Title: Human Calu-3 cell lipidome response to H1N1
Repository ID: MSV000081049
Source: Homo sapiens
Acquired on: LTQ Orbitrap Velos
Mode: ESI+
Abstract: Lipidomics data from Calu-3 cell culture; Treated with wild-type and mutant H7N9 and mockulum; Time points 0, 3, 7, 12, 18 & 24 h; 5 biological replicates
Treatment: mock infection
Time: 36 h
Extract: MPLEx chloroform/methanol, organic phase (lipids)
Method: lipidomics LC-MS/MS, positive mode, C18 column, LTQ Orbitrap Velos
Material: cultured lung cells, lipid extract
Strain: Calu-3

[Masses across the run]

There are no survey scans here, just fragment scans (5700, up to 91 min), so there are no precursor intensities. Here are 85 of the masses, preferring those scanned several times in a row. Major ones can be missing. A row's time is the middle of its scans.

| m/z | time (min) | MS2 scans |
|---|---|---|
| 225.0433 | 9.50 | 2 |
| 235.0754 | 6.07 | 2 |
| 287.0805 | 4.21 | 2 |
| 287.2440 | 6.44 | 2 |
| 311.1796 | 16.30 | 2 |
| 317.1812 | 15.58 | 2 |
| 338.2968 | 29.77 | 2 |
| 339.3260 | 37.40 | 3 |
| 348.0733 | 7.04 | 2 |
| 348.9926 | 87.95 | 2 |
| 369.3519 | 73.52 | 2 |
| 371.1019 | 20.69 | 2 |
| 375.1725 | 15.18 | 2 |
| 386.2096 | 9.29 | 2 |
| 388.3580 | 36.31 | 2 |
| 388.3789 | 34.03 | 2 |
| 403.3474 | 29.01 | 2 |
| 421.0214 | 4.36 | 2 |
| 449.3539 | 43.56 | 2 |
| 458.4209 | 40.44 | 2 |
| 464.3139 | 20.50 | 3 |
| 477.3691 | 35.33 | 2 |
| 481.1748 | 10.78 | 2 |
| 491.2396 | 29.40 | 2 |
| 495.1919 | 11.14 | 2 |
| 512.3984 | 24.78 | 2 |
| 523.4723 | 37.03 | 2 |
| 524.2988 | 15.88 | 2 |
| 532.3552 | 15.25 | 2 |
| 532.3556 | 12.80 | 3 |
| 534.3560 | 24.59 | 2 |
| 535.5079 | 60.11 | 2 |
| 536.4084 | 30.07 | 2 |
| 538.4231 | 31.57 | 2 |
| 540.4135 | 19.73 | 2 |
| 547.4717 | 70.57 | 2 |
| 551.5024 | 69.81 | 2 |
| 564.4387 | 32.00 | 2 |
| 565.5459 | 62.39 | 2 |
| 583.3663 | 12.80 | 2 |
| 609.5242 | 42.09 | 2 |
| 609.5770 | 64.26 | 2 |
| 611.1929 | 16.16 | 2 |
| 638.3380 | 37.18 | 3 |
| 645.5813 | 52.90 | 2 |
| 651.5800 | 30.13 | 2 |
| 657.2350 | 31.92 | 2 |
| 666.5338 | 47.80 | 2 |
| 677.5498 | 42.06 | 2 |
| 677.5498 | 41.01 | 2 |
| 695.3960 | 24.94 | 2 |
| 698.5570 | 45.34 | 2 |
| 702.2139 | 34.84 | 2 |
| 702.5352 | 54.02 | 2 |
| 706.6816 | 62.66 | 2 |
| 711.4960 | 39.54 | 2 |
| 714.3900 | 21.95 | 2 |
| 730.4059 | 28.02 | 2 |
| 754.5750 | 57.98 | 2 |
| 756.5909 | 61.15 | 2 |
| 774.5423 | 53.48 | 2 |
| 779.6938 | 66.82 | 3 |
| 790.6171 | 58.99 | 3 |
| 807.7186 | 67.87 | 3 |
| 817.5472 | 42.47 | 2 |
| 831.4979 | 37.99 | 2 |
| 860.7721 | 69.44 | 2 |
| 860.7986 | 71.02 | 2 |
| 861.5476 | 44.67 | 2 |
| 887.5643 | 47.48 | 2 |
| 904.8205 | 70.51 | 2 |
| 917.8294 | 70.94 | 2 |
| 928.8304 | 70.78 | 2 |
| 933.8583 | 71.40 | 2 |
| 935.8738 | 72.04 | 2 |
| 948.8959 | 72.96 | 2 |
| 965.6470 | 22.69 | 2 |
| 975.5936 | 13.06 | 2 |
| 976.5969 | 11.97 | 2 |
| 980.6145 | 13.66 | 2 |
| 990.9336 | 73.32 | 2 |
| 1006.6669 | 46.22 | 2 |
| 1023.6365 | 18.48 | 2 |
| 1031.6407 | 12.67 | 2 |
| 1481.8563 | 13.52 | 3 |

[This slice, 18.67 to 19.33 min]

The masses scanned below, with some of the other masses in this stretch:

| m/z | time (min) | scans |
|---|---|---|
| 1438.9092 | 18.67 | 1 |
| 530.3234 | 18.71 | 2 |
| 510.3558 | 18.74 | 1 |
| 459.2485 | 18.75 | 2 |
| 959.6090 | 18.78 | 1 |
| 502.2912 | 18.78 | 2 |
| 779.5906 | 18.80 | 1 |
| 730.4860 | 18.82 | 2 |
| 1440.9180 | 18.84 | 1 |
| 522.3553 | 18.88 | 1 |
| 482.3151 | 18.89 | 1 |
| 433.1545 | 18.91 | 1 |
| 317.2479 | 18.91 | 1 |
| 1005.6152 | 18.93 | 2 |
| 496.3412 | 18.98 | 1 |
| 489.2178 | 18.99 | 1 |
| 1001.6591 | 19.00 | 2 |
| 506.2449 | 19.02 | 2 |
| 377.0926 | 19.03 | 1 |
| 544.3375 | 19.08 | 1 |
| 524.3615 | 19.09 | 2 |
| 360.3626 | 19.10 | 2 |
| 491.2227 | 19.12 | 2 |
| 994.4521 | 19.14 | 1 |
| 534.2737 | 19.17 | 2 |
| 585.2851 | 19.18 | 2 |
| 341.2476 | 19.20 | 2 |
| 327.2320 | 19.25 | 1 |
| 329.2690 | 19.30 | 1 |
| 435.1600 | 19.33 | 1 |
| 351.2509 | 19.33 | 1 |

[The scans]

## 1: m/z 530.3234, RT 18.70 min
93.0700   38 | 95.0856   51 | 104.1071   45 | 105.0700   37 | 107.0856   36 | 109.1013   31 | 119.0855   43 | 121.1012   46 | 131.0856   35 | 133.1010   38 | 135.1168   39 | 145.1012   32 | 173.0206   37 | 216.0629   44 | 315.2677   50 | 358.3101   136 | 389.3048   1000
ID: Level 3: LPE 22:4 | C27H48NO7P | [M+H]+. Double-bond position and branching are not determined.
Peak formulas, by exact mass: 389.3048: C25H41O3+ (C2H8NO4P lost); 358.3101: C24H40NO+ (C3H9O6P lost); 315.2677: C22H35O+; 216.0629: C5H15NO6P+; 121.1012: C9H13+; 119.0855: C9H11+; 95.0856: C7H11+

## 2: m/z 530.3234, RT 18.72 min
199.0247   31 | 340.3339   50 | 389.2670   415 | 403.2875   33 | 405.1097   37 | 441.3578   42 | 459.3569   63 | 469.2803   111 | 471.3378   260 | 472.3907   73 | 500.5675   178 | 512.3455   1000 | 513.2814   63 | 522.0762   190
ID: Composition C27H49NO7P+; not identified further. This scan alone may not settle the call.

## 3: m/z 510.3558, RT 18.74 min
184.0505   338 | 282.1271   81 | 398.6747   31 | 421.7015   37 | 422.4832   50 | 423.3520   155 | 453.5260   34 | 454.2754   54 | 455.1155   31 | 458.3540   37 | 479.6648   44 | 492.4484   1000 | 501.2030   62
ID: Best ion formula, uncertain: C25H53NO7P+.

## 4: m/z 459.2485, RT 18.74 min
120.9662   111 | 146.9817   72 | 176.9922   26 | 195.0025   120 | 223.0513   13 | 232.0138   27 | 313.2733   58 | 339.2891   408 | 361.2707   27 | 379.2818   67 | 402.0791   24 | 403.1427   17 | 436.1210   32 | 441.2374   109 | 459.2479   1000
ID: [M+Na]+ of LPA 18:1, C21H41O7P; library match, given at the level the spectrum supports. Double-bond position and branching are not determined.
Peak formulas, by exact mass: 459.2479: C21H41NaO7P+ (precursor); 441.2374: C21H39NaO6P+ (H2O lost); 379.2818: C21H40NaO4+ (HPO3 lost); 361.2707: C21H38NaO3+ (H3PO4 lost); 195.0025: C3H9NaO6P+; 176.9922: C3H7NaO5P+; 146.9817: C2H5NaO4P+

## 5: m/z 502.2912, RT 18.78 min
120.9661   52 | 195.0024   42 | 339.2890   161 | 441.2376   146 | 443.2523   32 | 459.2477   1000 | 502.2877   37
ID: [M+Na]+ of LPE 18:1, C23H46NO7P; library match, given at the level the spectrum supports. Double-bond position and branching are not determined.
Peak formulas, by exact mass: 502.2877: C23H46NNaO7P+ (precursor); 459.2477: C21H41NaO7P+ (C2H5N lost); 441.2376: C21H39NaO6P+ (C2H7NO lost); 339.2890: C21H39O3+ (C2H7NNaO4P lost); 195.0024: C3H9NaO6P+

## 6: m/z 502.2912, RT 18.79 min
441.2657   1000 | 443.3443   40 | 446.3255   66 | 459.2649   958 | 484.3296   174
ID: Composition C23H46NNaO7P+; not identified further. This scan alone may not settle the call. Some main peaks are unassigned, so the spectrum may be mixed.

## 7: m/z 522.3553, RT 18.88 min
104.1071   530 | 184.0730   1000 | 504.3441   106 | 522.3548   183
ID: Lipid: LPC 18:1 (C26H52NO7P, [M+H]+).
Peak formulas, by exact mass: 522.3548: C26H53NO7P+ (precursor); 504.3441: C26H51NO6P+ (H2O lost); 184.0730: C5H15NO4P+; 104.1071: C5H14NO+

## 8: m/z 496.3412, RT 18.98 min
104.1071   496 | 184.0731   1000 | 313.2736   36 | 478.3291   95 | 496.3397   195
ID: lysophosphatidylcholine; LPC 16:0; C24H50NO7P; [M+H]+. The spectrum gives chain length, not branching or attachment site.
Peak formulas, by exact mass: 496.3397: C24H51NO7P+ (precursor); 478.3291: C24H49NO6P+ (H2O lost); 184.0731: C5H15NO4P+; 104.1071: C5H14NO+

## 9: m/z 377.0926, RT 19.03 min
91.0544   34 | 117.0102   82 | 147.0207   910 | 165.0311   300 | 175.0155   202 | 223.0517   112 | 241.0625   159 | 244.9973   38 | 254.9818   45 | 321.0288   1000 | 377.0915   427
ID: Reads as metal adduct ion.

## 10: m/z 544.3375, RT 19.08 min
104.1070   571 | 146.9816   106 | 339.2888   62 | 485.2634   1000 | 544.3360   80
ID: [M+Na]+ of LPC 18:1, C26H52NO7P; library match, given at the level the spectrum supports.
Peak formulas, by exact mass: 544.3360: C26H52NNaO7P+ (precursor); 485.2634: C23H43NaO7P+ (C3H9N lost); 339.2888: C21H39O3+; 146.9816: C2H5NaO4P+; 104.1070: C5H14NO+

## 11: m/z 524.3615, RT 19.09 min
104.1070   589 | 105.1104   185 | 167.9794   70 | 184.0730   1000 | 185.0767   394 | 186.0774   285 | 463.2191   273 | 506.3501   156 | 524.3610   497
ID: Best ion formula, uncertain: C26H53NO7P+. What was isolated is the M+2 isotope of that ion.

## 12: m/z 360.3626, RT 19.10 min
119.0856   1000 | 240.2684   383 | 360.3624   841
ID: Composition C25H46N+; not identified further.
Peak formulas, by exact mass: 360.3624: C25H46N+ (precursor); 240.2684: C16H34N+ (C9H12 lost); 119.0856: C9H11+

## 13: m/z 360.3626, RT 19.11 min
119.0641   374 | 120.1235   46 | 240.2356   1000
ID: Best ion formula, uncertain: C25H46N+.

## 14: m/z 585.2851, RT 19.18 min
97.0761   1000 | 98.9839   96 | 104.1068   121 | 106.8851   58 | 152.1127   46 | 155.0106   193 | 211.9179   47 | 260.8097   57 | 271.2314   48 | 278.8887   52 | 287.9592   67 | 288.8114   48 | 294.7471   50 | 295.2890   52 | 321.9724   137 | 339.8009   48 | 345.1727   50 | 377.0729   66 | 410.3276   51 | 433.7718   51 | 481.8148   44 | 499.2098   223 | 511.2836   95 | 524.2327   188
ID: Fragments with one fitting formula: 104.1068 C5H14NO+, 97.0761 C5H9N2+. No formula scored well. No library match.

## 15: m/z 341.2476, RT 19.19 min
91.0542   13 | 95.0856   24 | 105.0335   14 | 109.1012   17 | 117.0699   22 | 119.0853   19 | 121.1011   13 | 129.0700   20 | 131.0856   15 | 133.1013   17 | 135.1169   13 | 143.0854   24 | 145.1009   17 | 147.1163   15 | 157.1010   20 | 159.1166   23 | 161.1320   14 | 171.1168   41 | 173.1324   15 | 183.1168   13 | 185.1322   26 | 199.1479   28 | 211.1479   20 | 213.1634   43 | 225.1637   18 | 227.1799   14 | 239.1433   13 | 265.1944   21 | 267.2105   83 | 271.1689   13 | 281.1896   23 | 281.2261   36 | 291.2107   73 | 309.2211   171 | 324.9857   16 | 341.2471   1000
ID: Best ion formula, uncertain: C23H33O2+.
Peak formulas, by exact mass: 341.2471: C23H33O2+ (precursor); 309.2211: C22H29O+ (CH4O lost); 291.2107: C22H27+; 281.2261: C21H29+ (C2H4O2 lost); 281.1896: C20H25O+ (C3H8O lost); 271.1689: C18H23O2+ (C5H10 lost); 267.2105: C20H27+ (C3H6O2 lost); 265.1944: C20H25+ (C3H8O2 lost); 239.1433: C17H19O+ (C6H14O lost); 227.1799: C17H23+ (C6H10O2 lost); 225.1637: C17H21+ (C6H12O2 lost); 213.1634: C16H21+ (C7H12O2 lost); 211.1479: C16H19+ (C7H14O2 lost); 199.1479: C15H19+ (C8H14O2 lost); 185.1322: C14H17+ (C9H16O2 lost); 183.1168: C14H15+ (C9H18O2 lost); 173.1324: C13H17+ (C10H16O2 lost); 171.1168: C13H15+ (C10H18O2 lost); 161.1320: C12H17+ (C11H16O2 lost); 159.1166: C12H15+ (C11H18O2 lost); 157.1010: C12H13+ (C11H20O2 lost); 147.1163: C11H15+ (C12H18O2 lost); 145.1009: C11H13+ (C12H20O2 lost); 143.0854: C11H11+ (C12H22O2 lost); 135.1169: C10H15+; 133.1013: C10H13+; 131.0856: C10H11+; 129.0700: C10H9+; 121.1011: C9H13+; 119.0853: C9H11+; 117.0699: C9H9+; 109.1012: C8H13+; 105.0335: C7H5O+; 95.0856: C7H11+; 91.0542: C7H7+

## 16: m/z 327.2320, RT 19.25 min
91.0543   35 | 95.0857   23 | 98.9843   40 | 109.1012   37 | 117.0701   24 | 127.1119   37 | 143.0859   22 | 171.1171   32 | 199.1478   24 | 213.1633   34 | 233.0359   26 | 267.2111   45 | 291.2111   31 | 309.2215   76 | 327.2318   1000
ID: Composition C22H31O2+; not identified further.
Chance of each structure for C22H30O2 [M+H]+: CC1(C)CC(c2ccccc2)CC2(C)C1CCC1(C)OC(=O)CC12 6%; O=C(O)C=CC=CC=CCCCCCCCCCc1ccccc1 (in silico) 4%; something else 90%
Peak formulas, by exact mass: 327.2318: C22H31O2+ (precursor); 309.2215: C22H29O+ (H2O lost); 291.2111: C22H27+ (2 H2O lost); 267.2111: C20H27+ (C2H4O2 lost); 213.1633: C16H21+ (C6H10O2 lost); 199.1478: C15H19+ (C7H12O2 lost); 171.1171: C13H15+ (C9H16O2 lost); 143.0859: C11H11+ (C11H20O2 lost); 127.1119: C8H15O+; 117.0701: C9H9+; 109.1012: C8H13+; 95.0857: C7H11+; 91.0543: C7H7+

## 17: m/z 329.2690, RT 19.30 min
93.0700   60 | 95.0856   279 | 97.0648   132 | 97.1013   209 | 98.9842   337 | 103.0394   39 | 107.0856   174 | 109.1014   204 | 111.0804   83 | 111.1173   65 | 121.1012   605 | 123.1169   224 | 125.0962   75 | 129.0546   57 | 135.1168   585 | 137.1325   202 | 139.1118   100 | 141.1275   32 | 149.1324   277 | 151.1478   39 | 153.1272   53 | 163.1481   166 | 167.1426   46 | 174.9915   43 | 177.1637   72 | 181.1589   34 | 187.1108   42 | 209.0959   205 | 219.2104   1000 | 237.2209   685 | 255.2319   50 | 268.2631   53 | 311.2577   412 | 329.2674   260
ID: Likely formula C19H36O4 ([M+H]+, ion C19H37O4+). Likely class: Glycerolipids.
Peak formulas, by exact mass: 329.2674: C19H37O4+ (precursor); 311.2577: C19H35O3+ (H2O lost); 255.2319: C16H31O2+ (C3H6O2 lost); 237.2209: C16H29O+ (C3H8O3 lost); 219.2104: C16H27+; 177.1637: C13H21+; 167.1426: C11H19O+ (C8H18O3 lost); 163.1481: C12H19+; 153.1272: C10H17O+ (C9H20O3 lost); 149.1324: C11H17+; 139.1118: C9H15O+ (C10H22O3 lost); 137.1325: C10H17+ (C9H20O4 lost); 135.1168: C10H15+; 129.0546: C6H9O3+; 125.0962: C8H13O+; 123.1169: C9H15+; 121.1012: C9H13+; 111.1173: C8H15+; 111.0804: C7H11O+; 109.1014: C8H13+; 107.0856: C8H11+; 97.1013: C7H13+; 97.0648: C6H9O+; 95.0856: C7H11+; 93.0700: C7H9+

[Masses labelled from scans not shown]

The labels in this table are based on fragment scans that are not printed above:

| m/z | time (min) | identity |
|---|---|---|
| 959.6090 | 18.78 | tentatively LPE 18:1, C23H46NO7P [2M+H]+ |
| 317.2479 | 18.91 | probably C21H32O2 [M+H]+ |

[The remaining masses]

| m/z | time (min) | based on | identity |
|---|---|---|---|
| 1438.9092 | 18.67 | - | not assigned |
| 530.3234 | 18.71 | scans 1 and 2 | LPE 22:4, C27H48NO7P [M+H]+ |
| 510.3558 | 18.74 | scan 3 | tentatively C25H53NO7P+ |
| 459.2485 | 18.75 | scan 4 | putatively LPA 18:1, C21H41O7P [M+Na]+ |
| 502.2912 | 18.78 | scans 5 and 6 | putatively LPE 18:1, C23H46NO7P [M+Na]+ |
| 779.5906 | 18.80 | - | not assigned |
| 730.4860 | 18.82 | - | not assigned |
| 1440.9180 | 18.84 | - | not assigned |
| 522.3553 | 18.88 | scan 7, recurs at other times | LPC 18:1, C26H52NO7P [M+H]+ (perhaps background, or a peak's tail) |
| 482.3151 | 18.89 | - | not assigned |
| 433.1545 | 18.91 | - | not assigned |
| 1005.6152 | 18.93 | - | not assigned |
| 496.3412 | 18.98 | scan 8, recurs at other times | LPC 16:0, C24H50NO7P [M+H]+ (perhaps background, or a peak's tail) |
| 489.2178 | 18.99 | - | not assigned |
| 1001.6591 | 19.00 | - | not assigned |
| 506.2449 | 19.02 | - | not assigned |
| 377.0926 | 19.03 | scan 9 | probably a metal adduct ion |
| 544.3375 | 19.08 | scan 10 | putatively LPC 18:1, C26H52NO7P [M+Na]+ |
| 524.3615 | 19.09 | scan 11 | perhaps an isotope peak of C26H53NO7P+ |
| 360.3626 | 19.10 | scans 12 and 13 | C25H46N+ |
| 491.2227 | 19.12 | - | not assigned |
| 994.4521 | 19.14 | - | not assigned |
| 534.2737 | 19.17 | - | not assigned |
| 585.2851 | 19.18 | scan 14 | not assigned |
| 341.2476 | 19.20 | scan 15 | tentatively C23H33O2+ |
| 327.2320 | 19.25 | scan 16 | C22H31O2+ |
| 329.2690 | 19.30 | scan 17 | probably C19H36O4 [M+H]+ |
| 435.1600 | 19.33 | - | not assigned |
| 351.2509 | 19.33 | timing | probably [M+Na]+ of the molecule that gives 329.2690 (C19H36O4) |

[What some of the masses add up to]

- At 19.30 min, 2 masses probably come from one molecule, C19H36O4: 329.2690 [M+H]+ and 351.2509 [M+Na]+.